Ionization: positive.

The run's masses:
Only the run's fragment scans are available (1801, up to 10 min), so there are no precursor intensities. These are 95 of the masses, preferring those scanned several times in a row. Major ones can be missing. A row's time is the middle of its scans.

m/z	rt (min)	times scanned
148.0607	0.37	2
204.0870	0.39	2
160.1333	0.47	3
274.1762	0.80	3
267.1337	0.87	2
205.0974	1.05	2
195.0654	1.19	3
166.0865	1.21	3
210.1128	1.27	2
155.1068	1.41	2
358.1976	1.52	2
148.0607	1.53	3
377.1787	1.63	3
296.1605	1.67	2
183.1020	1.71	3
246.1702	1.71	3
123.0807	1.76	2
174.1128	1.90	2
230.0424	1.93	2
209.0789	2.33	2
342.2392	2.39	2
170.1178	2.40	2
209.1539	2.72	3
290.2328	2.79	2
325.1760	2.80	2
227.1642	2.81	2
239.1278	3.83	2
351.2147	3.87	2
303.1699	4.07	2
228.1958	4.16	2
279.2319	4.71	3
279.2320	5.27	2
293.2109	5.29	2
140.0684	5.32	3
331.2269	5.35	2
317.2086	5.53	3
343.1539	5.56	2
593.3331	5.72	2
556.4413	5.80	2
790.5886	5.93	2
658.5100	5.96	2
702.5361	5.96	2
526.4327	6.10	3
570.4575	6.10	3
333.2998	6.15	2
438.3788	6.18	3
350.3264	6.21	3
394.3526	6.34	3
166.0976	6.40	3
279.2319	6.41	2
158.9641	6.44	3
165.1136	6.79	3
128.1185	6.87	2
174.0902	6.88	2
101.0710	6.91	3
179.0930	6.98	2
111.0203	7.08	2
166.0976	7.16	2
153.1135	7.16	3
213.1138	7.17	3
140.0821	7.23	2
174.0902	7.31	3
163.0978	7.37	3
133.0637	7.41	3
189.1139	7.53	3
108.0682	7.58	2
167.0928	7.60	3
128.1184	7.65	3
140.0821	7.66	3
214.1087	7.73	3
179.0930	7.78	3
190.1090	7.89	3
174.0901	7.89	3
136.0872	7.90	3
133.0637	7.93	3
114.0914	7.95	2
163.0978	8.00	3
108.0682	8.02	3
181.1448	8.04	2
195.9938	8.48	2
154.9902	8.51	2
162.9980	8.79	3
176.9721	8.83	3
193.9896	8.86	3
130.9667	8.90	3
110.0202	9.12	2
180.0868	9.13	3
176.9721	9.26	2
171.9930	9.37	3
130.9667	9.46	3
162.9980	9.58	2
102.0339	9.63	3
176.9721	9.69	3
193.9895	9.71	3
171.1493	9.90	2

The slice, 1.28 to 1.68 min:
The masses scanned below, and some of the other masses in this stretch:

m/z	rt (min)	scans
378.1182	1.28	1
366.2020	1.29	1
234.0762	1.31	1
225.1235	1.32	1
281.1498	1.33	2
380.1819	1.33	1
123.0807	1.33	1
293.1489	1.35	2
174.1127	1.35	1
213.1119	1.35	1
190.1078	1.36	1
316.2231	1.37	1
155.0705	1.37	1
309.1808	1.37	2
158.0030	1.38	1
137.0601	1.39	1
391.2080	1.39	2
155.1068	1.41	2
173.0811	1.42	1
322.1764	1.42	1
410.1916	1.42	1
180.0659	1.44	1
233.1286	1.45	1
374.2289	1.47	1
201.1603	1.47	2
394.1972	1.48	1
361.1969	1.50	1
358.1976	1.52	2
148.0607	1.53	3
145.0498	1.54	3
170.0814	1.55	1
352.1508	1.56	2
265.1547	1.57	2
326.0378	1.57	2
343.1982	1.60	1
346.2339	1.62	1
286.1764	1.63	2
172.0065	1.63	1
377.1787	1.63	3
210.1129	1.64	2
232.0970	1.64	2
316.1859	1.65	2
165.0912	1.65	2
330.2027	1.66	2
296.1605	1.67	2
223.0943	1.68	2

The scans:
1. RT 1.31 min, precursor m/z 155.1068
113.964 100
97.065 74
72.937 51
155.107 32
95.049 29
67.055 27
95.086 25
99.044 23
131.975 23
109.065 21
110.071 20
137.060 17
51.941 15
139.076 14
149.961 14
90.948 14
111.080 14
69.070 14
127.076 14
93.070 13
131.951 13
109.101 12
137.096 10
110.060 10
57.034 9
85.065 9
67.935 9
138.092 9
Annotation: Ion C9H15O2+, likely [M+H]+ of C9H14O2; structure open. Confidence 0.97.
Assigned peaks:
155.107: precursor
139.076: C8H11O2+ (CH4 lost)
137.096: C9H13O+ (H2O lost)
127.076: C7H11O2+ (C2H4 lost)
111.080: C7H11O+ (C2H4O lost)
109.101: C8H13+ (CH2O2 lost)
109.065: C7H9O+ (C2H6O lost)
99.044: C5H7O2+ (C4H8 lost)
97.065: C6H9O+ (C3H6O lost)
95.086: C7H11+ (C2H4O2 lost)
95.049: C6H7O+ (C3H8O lost)
93.070: C7H9+ (C2H6O2 lost)
85.065: C5H9O+ (C4H6O lost)
69.070: C5H9+ (C4H6O2 lost)
67.055: C5H7+ (C4H8O2 lost)
57.034: C3H5O+ (C6H10O lost)

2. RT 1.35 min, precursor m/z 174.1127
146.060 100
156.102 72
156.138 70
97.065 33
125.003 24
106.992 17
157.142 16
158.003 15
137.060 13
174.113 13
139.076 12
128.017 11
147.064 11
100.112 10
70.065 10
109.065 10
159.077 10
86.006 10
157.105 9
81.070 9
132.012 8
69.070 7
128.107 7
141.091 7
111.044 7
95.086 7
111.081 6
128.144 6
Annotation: Composition C8H16NO3+; not identified further. A better scan would help confirm this. Some main peaks are unassigned, so the spectrum may be mixed.

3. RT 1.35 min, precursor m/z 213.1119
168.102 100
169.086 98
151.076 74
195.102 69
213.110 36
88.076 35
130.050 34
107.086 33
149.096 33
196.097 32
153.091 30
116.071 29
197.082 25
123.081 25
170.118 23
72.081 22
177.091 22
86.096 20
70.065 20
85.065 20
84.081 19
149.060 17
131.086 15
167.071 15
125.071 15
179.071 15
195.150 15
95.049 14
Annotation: Mass differences fit H2O to 195.102, 2 H2O to 177.091, C2H4O2 to 153.091, CH2O2 + H2O to 149.096. Fragments with one fitting formula: 167.071 C9H11O3+, 153.091 C9H13O2+, 151.076 C9H11O2+, 149.096 C10H13O+, 123.081 C8H11O+, 107.086 C8H11+, 95.049 C6H7O+, 88.076 C4H10NO+, 85.065 C5H9O+, 84.081 C5H10N+, 72.081 C4H10N+, 70.065 C4H8N+.

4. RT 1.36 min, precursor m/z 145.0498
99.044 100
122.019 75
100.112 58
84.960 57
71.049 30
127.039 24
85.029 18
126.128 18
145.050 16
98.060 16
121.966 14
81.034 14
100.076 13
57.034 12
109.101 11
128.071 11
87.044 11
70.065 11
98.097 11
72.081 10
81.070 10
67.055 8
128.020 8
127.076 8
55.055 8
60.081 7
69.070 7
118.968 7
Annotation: Mass differences fit H2O to 127.039, CH2O2 to 99.044, C2H4O2 to 85.029, C2H2O3 to 71.049. Fragments with one fitting formula: 127.039 C6H7O3+, 99.044 C5H7O2+, 87.044 C4H7O2+, 85.029 C4H5O2+, 81.034 C5H5O+, 71.049 C4H7O+, 69.070 C5H9+, 67.055 C5H7+, 57.034 C3H5O+, 55.055 C4H7+.

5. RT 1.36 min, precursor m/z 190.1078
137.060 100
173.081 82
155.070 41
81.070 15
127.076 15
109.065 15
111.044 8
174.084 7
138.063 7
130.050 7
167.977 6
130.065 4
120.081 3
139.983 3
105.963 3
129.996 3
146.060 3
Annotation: Composition C8H16NO4+; not identified further. Confidence 1.00.
Assigned peaks:
173.081: C8H13O4+ (NH3 lost)
155.070: C8H11O3+ (H2O + NH3 lost)
137.060: C8H9O2+ (2 H2O + NH3 lost)
127.076: C7H11O2+ (CH5NO2 lost)
111.044: C6H7O2+
109.065: C7H9O+
81.070: C6H9+

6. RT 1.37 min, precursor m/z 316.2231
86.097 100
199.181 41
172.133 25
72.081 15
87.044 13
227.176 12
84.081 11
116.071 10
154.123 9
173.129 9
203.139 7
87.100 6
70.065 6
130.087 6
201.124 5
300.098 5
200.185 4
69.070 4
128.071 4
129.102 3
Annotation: Ion C15H30N3O4+, likely [M+H]+ of C15H29N3O4; structure open. Confidence 0.97.
Assigned peaks:
227.176: C12H23N2O2+ (C3H7NO2 lost)
203.139: C9H19N2O3+
201.124: C9H17N2O3+
199.181: C11H23N2O+
173.129: C8H17N2O2+
172.133: C9H18NO2+
154.123: C9H16NO+
130.087: C6H12NO2+
116.071: C5H10NO2+
87.044: C4H7O2+
86.097: C5H12N+
84.081: C5H10N+
72.081: C4H10N+
70.065: C4H8N+
Possible structures for C15H29N3O4 [M+H]+ (probability):
Leu-Leu-Ala, CC(C)CC(N)C(=O)NC(CC(C)C)C(=O)NC(C)C(=O)O: 0.06
Leu-Ala-Ile, CCC(C)C(NC(=O)C(C)NC(=O)C(N)CC(C)C)C(=O)O: 0.04
other: 0.90

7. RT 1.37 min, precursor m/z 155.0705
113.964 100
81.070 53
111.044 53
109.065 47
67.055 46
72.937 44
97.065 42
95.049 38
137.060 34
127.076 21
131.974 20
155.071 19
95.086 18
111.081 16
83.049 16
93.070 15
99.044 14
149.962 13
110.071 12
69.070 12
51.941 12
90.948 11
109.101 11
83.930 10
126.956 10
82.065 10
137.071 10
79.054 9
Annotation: Composition C8H11O3+; not identified further. Confidence 0.96.
Assigned peaks:
155.071: precursor
137.060: C8H9O2+ (H2O lost)
127.076: C7H11O2+ (CO lost)
111.081: C7H11O+ (CO2 lost)
111.044: C6H7O2+ (C2H4O lost)
109.065: C7H9O+ (CH2O2 lost)
99.044: C5H7O2+ (C3H4O lost)
97.065: C6H9O+ (C2H2O2 lost)
95.049: C6H7O+ (C2H4O2 lost)
93.070: C7H9+ (CH2O3 lost)
83.049: C5H7O+ (C3H4O2 lost)
81.070: C6H9+ (C2H2O3 lost)
79.054: C6H7+ (C2H4O3 lost)
69.070: C5H9+ (C3H2O3 lost)
67.055: C5H7+ (C3H4O3 lost)

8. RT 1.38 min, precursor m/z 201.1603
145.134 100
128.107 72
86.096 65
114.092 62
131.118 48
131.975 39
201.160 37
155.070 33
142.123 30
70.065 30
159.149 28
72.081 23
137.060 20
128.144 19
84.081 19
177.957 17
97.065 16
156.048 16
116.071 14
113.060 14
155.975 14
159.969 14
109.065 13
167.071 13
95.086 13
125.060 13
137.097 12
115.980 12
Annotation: Ion C10H21N2O2+, likely [M+H]+ of C10H20N2O2; structure open. Confidence 0.88.
Assigned peaks:
201.160: precursor
159.149: C8H19N2O+ (C2H2O lost)
145.134: C7H17N2O+ (C3H4O lost)
142.123: C8H16NO+ (C2H5NO lost)
137.097: C9H13O+
131.118: C6H15N2O+ (C4H6O lost)
128.144: C8H18N+ (C2H3NO2 lost)
128.107: C7H14NO+ (C3H7NO lost)
116.071: C5H10NO2+ (C5H11N lost)
114.092: C6H12NO+ (C4H9NO lost)
113.060: C6H9O2+ (C4H12N2 lost)
109.065: C7H9O+
97.065: C6H9O+
95.086: C7H11+
86.096: C5H12N+
84.081: C5H10N+
72.081: C4H10N+
70.065: C4H8N+

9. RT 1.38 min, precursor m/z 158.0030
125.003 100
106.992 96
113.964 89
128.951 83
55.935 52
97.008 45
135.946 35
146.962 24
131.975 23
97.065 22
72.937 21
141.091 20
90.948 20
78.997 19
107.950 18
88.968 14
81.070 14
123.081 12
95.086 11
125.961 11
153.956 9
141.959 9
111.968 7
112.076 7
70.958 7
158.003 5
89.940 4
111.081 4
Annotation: Reads as iron adduct ion (FeC5H10O2+). Confidence 0.97.

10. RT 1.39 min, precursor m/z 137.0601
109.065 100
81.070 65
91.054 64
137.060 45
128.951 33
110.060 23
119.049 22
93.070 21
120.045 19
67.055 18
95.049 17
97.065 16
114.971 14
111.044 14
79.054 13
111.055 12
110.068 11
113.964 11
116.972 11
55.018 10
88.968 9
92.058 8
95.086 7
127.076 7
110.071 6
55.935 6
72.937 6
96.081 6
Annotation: Composition C8H9O2+; not identified further. Confidence 1.00.
Assigned peaks:
137.060: precursor
119.049: C8H7O+ (H2O lost)
111.044: C6H7O2+ (C2H2 lost)
109.065: C7H9O+ (CO lost)
95.049: C6H7O+ (C2H2O lost)
93.070: C7H9+ (CO2 lost)
91.054: C7H7+ (CH2O2 lost)
81.070: C6H9+ (C2O2 lost)
79.054: C6H7+ (C2H2O2 lost)
67.055: C5H7+ (C3H2O2 lost)
55.018: C3H3O+ (C5H6O lost)

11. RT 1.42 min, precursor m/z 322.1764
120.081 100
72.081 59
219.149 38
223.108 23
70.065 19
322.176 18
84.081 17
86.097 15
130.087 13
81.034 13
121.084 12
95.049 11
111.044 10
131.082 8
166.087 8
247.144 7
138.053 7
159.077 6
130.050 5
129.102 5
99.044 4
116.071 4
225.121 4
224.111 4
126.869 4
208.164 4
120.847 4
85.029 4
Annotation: Ion C16H24N3O4+, likely [M+H]+ of C16H23N3O4; structure open. Confidence 0.98. Likely class: Polypeptides.
Assigned peaks:
322.176: precursor
247.144: C14H19N2O2+ (C2H5NO2 lost)
223.108: C11H15N2O3+ (C5H9NO lost)
219.149: C13H19N2O+
166.087: C9H12NO2+
159.077: C6H11N2O3+
131.082: C5H11N2O2+
130.087: C6H12NO2+
130.050: C5H8NO3+
129.102: C6H13N2O+
120.081: C8H10N+
116.071: C5H10NO2+
111.044: C6H7O2+
99.044: C5H7O2+
95.049: C6H7O+
86.097: C5H12N+
84.081: C5H10N+
81.034: C5H5O+
72.081: C4H10N+
70.065: C4H8N+
Possible structures for C16H23N3O4 [M+H]+ (probability):
Val-Phe-Gly, CC(C)C(N)C(=O)NC(Cc1ccccc1)C(=O)NCC(=O)O: 0.24
other: 0.76

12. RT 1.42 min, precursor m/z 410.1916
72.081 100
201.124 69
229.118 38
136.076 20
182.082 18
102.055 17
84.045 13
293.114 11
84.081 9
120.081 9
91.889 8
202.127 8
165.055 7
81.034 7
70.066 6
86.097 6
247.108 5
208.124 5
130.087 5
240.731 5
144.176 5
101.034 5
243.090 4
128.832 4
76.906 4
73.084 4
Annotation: Ion C19H28N3O7+, likely [M+H]+ of C19H27N3O7; structure open. Confidence 0.98. Likely class: Polypeptides.
Assigned peaks:
293.114: C14H17N2O5+
247.108: C13H15N2O3+
229.118: C10H17N2O4+
201.124: C9H17N2O3+
182.082: C9H12NO3+
165.055: C9H9O3+
136.076: C8H10NO+
130.087: C6H12NO2+
120.081: C8H10N+
102.055: C4H8NO2+
101.034: C3H5N2O2+
86.097: C5H12N+
84.081: C5H10N+
84.045: C4H6NO+
81.034: C5H5O+
72.081: C4H10N+
70.066: C4H8N+
Possible structures for C19H27N3O7 [M+H]+ (probability):
Val-Glu-Tyr, CC(C)C(N)C(=O)NC(CCC(=O)O)C(=O)NC(Cc1ccc(O)cc1)C(=O)O: 0.44
Glu-Val-Tyr, CC(C)C(NC(=O)C(N)CCC(=O)O)C(=O)NC(Cc1ccc(O)cc1)C(=O)O: 0.05
other: 0.51

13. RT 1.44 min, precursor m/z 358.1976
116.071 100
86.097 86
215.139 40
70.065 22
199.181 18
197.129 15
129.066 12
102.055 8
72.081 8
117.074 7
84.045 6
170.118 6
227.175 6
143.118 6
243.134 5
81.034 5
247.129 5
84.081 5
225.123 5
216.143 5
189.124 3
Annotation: Tentatively Glu-Ile-Pro, CCC(C)C(NC(=O)C(N)CCC(=O)O)C(=O)N1CCCC1C(=O)O or a related isomer (C16H27N3O6, [M+H]+). Confidence 0.51. Likely class: Carboxylic acids and derivatives.
Assigned peaks:
247.129: C10H19N2O5+
243.134: C11H19N2O4+
227.175: C12H23N2O2+
225.123: C11H17N2O3+
215.139: C10H19N2O3+
199.181: C11H23N2O+
197.129: C10H17N2O2+
170.118: C9H16NO2+
143.118: C7H15N2O+
129.066: C5H9N2O2+
116.071: C5H10NO2+
102.055: C4H8NO2+
86.097: C5H12N+
84.081: C5H10N+
84.045: C4H6NO+
81.034: C5H5O+
72.081: C4H10N+
70.065: C4H8N+
Possible structures for C16H27N3O6 [M+H]+ (probability):
Glu-Ile-Pro, CCC(C)C(NC(=O)C(N)CCC(=O)O)C(=O)N1CCCC1C(=O)O: 0.24
Glu-Leu-Pro, CC(C)CC(NC(=O)C(N)CCC(=O)O)C(=O)N1CCCC1C(=O)O: 0.11
other: 0.65

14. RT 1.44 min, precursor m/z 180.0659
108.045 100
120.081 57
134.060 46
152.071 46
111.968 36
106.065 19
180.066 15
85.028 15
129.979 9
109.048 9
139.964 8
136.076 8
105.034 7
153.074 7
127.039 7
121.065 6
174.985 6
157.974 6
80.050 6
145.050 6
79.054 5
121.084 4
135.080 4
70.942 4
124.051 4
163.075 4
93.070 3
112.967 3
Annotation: Composition C9H10NO3+; not identified further. Confidence 0.99.
Assigned peaks:
180.066: precursor
152.071: C8H10NO2+ (CO lost)
136.076: C8H10NO+ (CO2 lost)
134.060: C8H8NO+ (CH2O2 lost)
127.039: C6H7O3+ (C3H3N lost)
121.065: C8H9O+ (CHNO2 lost)
108.045: C6H6NO+ (C3H4O2 lost)
106.065: C7H8N+ (C2H2O3 lost)
105.034: C7H5O+ (C2H5NO2 lost)
85.028: C4H5O2+ (C5H5NO lost)
80.050: C5H6N+
79.054: C6H7+
Possible structures (probability):
2-[2-formyl-5-(hydroxymethyl)pyrrol-1-yl]propanoic acid, CC(C(=O)O)n1c(C=O)ccc1CO as [M+H-H2O]+ (in silico): 0.12
CC1C(=O)OCc2ccc(C=O)n21 as [M+H]+: 0.08
other: 0.80

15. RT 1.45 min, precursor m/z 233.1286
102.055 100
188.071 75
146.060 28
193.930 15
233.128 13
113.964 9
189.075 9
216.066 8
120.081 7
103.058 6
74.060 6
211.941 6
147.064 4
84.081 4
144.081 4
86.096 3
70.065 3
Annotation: Likely 2-(dimethylamino)-3-(1H-indol-3-yl)propanoic acid, CN(C)C(Cc1c[nH]c2ccccc12)C(=O)O (C13H16N2O2, [M+H]+). Confidence 0.71. Likely class: Indoles and derivatives.
Assigned peaks:
233.128: precursor
188.071: C11H10NO2+ (C2H7N lost)
146.060: C9H8NO+ (C4H9NO lost)
120.081: C8H10N+
102.055: C4H8NO2+ from *C(C(=O)O)N(C)C
74.060: C3H8NO+
Possible structures for C13H16N2O2 [M+H]+ (probability):
2-(dimethylamino)-3-(1H-indol-3-yl)propanoic acid, CN(C)C(Cc1c[nH]c2ccccc12)C(=O)O: 0.71
other: 0.29

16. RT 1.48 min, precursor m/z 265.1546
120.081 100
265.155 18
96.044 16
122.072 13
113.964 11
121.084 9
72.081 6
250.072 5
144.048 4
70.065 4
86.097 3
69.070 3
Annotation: [M+H]+ of C14H20N2O3. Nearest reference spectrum Phenylalanylvaline, CC(C)C(NC(=O)C(N)Cc1ccccc1)C(=O)O; the fit is partial, so an isomer is as likely. Class: Organic acids and derivatives > Carboxylic acids and derivatives.
Assigned peaks:
265.155: precursor
120.081: C8H10N+
86.097: C5H12N+
72.081: C4H10N+
70.065: C4H8N+

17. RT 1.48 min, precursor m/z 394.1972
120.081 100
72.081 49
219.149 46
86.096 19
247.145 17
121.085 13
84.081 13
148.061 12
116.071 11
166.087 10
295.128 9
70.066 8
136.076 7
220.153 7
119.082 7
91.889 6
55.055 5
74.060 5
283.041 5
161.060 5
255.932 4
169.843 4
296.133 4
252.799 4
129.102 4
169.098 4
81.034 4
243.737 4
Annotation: Tentatively Val-Phe-Glu, CC(C)C(N)C(=O)NC(Cc1ccccc1)C(=O)NC(CCC(=O)O)C(=O)O or a related isomer (C19H27N3O6, [M+H]+). Confidence 0.53.
Assigned peaks:
247.145: C14H19N2O2+
219.149: C13H19N2O+
166.087: C9H12NO2+
161.060: C10H9O2+
148.061: C5H10NO4+
136.076: C8H10NO+
129.102: C6H13N2O+
120.081: C8H10N+
119.082: C4H11N2O2+
116.071: C5H10NO2+
86.096: C5H12N+
84.081: C5H10N+
74.060: C3H8NO+
72.081: C4H10N+
70.066: C4H8N+
55.055: C4H7+

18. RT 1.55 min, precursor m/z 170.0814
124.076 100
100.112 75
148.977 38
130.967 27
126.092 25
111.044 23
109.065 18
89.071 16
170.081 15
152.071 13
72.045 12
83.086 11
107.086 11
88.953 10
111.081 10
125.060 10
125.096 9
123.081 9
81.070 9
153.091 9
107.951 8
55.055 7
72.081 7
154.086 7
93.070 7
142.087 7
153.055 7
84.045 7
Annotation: Composition C8H12NO3+; not identified further. Confidence 0.99.
Assigned peaks:
170.081: precursor
153.055: C8H9O3+ (NH3 lost)
152.071: C8H10NO2+ (H2O lost)
142.087: C7H12NO2+ (CO lost)
126.092: C7H12NO+ (CO2 lost)
125.060: C7H9O2+ (CH3NO lost)
124.076: C7H10NO+ (CH2O2 lost)
111.081: C7H11O+ (CHNO2 lost)
111.044: C6H7O2+ (C2H5NO lost)
109.065: C7H9O+ (CH3NO2 lost)
93.070: C7H9+ (CH3NO3 lost)
84.045: C4H6NO+ (C4H6O2 lost)
83.086: C6H11+ (C2HNO3 lost)
81.070: C6H9+ (C2H3NO3 lost)
72.081: C4H10N+ (C4H2O3 lost)
72.045: C3H6NO+ (C5H6O2 lost)
55.055: C4H7+

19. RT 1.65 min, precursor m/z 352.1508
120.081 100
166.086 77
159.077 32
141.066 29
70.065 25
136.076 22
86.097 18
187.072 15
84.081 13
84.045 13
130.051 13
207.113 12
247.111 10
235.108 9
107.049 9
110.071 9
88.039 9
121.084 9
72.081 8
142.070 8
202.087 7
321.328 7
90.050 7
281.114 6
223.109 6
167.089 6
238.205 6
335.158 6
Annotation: Ion C16H22N3O6+, likely [M+H]+ of C16H21N3O6; structure open. Confidence 0.95.
Assigned peaks:
281.114: C13H17N2O5+ (C3H5NO lost)
235.108: C12H15N2O3+
223.109: C11H15N2O3+
207.113: C11H15N2O2+
202.087: C12H12NO2+
187.072: C7H11N2O4+
166.086: C9H12NO2+
159.077: C6H11N2O3+
141.066: C6H9N2O2+
136.076: C8H10NO+
130.051: C5H8NO3+
120.081: C8H10N+
110.071: C5H8N3+
107.049: C7H7O+
88.039: C3H6NO2+
86.097: C5H12N+
84.081: C5H10N+
84.045: C4H6NO+
72.081: C4H10N+
70.065: C4H8N+

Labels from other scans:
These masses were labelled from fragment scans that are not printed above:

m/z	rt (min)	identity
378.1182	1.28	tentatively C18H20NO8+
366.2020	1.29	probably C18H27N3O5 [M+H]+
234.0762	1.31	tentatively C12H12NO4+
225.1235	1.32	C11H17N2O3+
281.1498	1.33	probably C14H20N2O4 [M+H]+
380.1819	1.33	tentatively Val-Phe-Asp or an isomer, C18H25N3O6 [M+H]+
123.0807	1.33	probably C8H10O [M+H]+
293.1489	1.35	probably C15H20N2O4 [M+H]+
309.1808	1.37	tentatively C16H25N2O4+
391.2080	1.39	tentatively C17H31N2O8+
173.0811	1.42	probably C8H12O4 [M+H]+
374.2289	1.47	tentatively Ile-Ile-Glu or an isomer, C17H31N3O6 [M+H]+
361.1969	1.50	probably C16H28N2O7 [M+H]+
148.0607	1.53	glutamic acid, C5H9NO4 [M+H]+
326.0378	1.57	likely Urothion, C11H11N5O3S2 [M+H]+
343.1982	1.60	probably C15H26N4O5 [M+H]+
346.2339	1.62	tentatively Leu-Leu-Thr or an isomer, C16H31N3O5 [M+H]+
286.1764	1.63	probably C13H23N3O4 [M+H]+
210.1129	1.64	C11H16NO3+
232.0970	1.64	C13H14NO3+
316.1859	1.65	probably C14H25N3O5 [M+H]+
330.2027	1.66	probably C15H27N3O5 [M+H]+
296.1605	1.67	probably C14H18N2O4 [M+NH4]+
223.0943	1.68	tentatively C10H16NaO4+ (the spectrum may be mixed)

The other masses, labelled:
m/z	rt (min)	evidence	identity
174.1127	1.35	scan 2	probably C8H16NO3+ (the spectrum may be mixed)
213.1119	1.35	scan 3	not assigned
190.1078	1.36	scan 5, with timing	probably [M+NH4]+ of the molecule that gives 173.0811 (C8H12O4)
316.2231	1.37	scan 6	probably C15H29N3O4 [M+H]+
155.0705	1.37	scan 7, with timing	probably [M+H-H2O]+ of the molecule that gives 173.0811 (C8H12O4)
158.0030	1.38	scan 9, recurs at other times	probably an iron adduct ion (perhaps background, or a peak's tail)
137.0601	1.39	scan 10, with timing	probably [M+H-2H2O]+ of the molecule that gives 173.0811 (C8H12O4)
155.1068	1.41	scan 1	probably C9H14O2 [M+H]+
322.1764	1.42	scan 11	probably C16H23N3O4 [M+H]+
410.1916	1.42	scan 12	probably C19H27N3O7 [M+H]+
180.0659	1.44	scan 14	C9H10NO3+
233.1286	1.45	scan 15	likely 2-(dimethylamino)-3-(1H-indol-3-yl)propanoic acid, C13H16N2O2 [M+H]+
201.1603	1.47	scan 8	probably C10H20N2O2 [M+H]+
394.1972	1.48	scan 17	tentatively Val-Phe-Glu or an isomer, C19H27N3O6 [M+H]+
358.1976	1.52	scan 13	tentatively Glu-Ile-Pro or an isomer, C16H27N3O6 [M+H]+
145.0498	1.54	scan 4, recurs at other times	not assigned (perhaps background, or a peak's tail)
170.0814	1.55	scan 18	C8H12NO3+
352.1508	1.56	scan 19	probably C16H21N3O6 [M+H]+
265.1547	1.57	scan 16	tentatively Phenylalanylvaline or an isomer, C14H20N2O3 [M+H]+
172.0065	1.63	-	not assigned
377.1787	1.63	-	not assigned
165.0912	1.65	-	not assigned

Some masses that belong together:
- At 1.42 min, 4 masses probably come from one molecule, C8H12O4: 173.0811 [M+H]+, 190.1078 [M+NH4]+, 155.0705 [M+H-H2O]+ and 137.0601 [M+H-2H2O]+.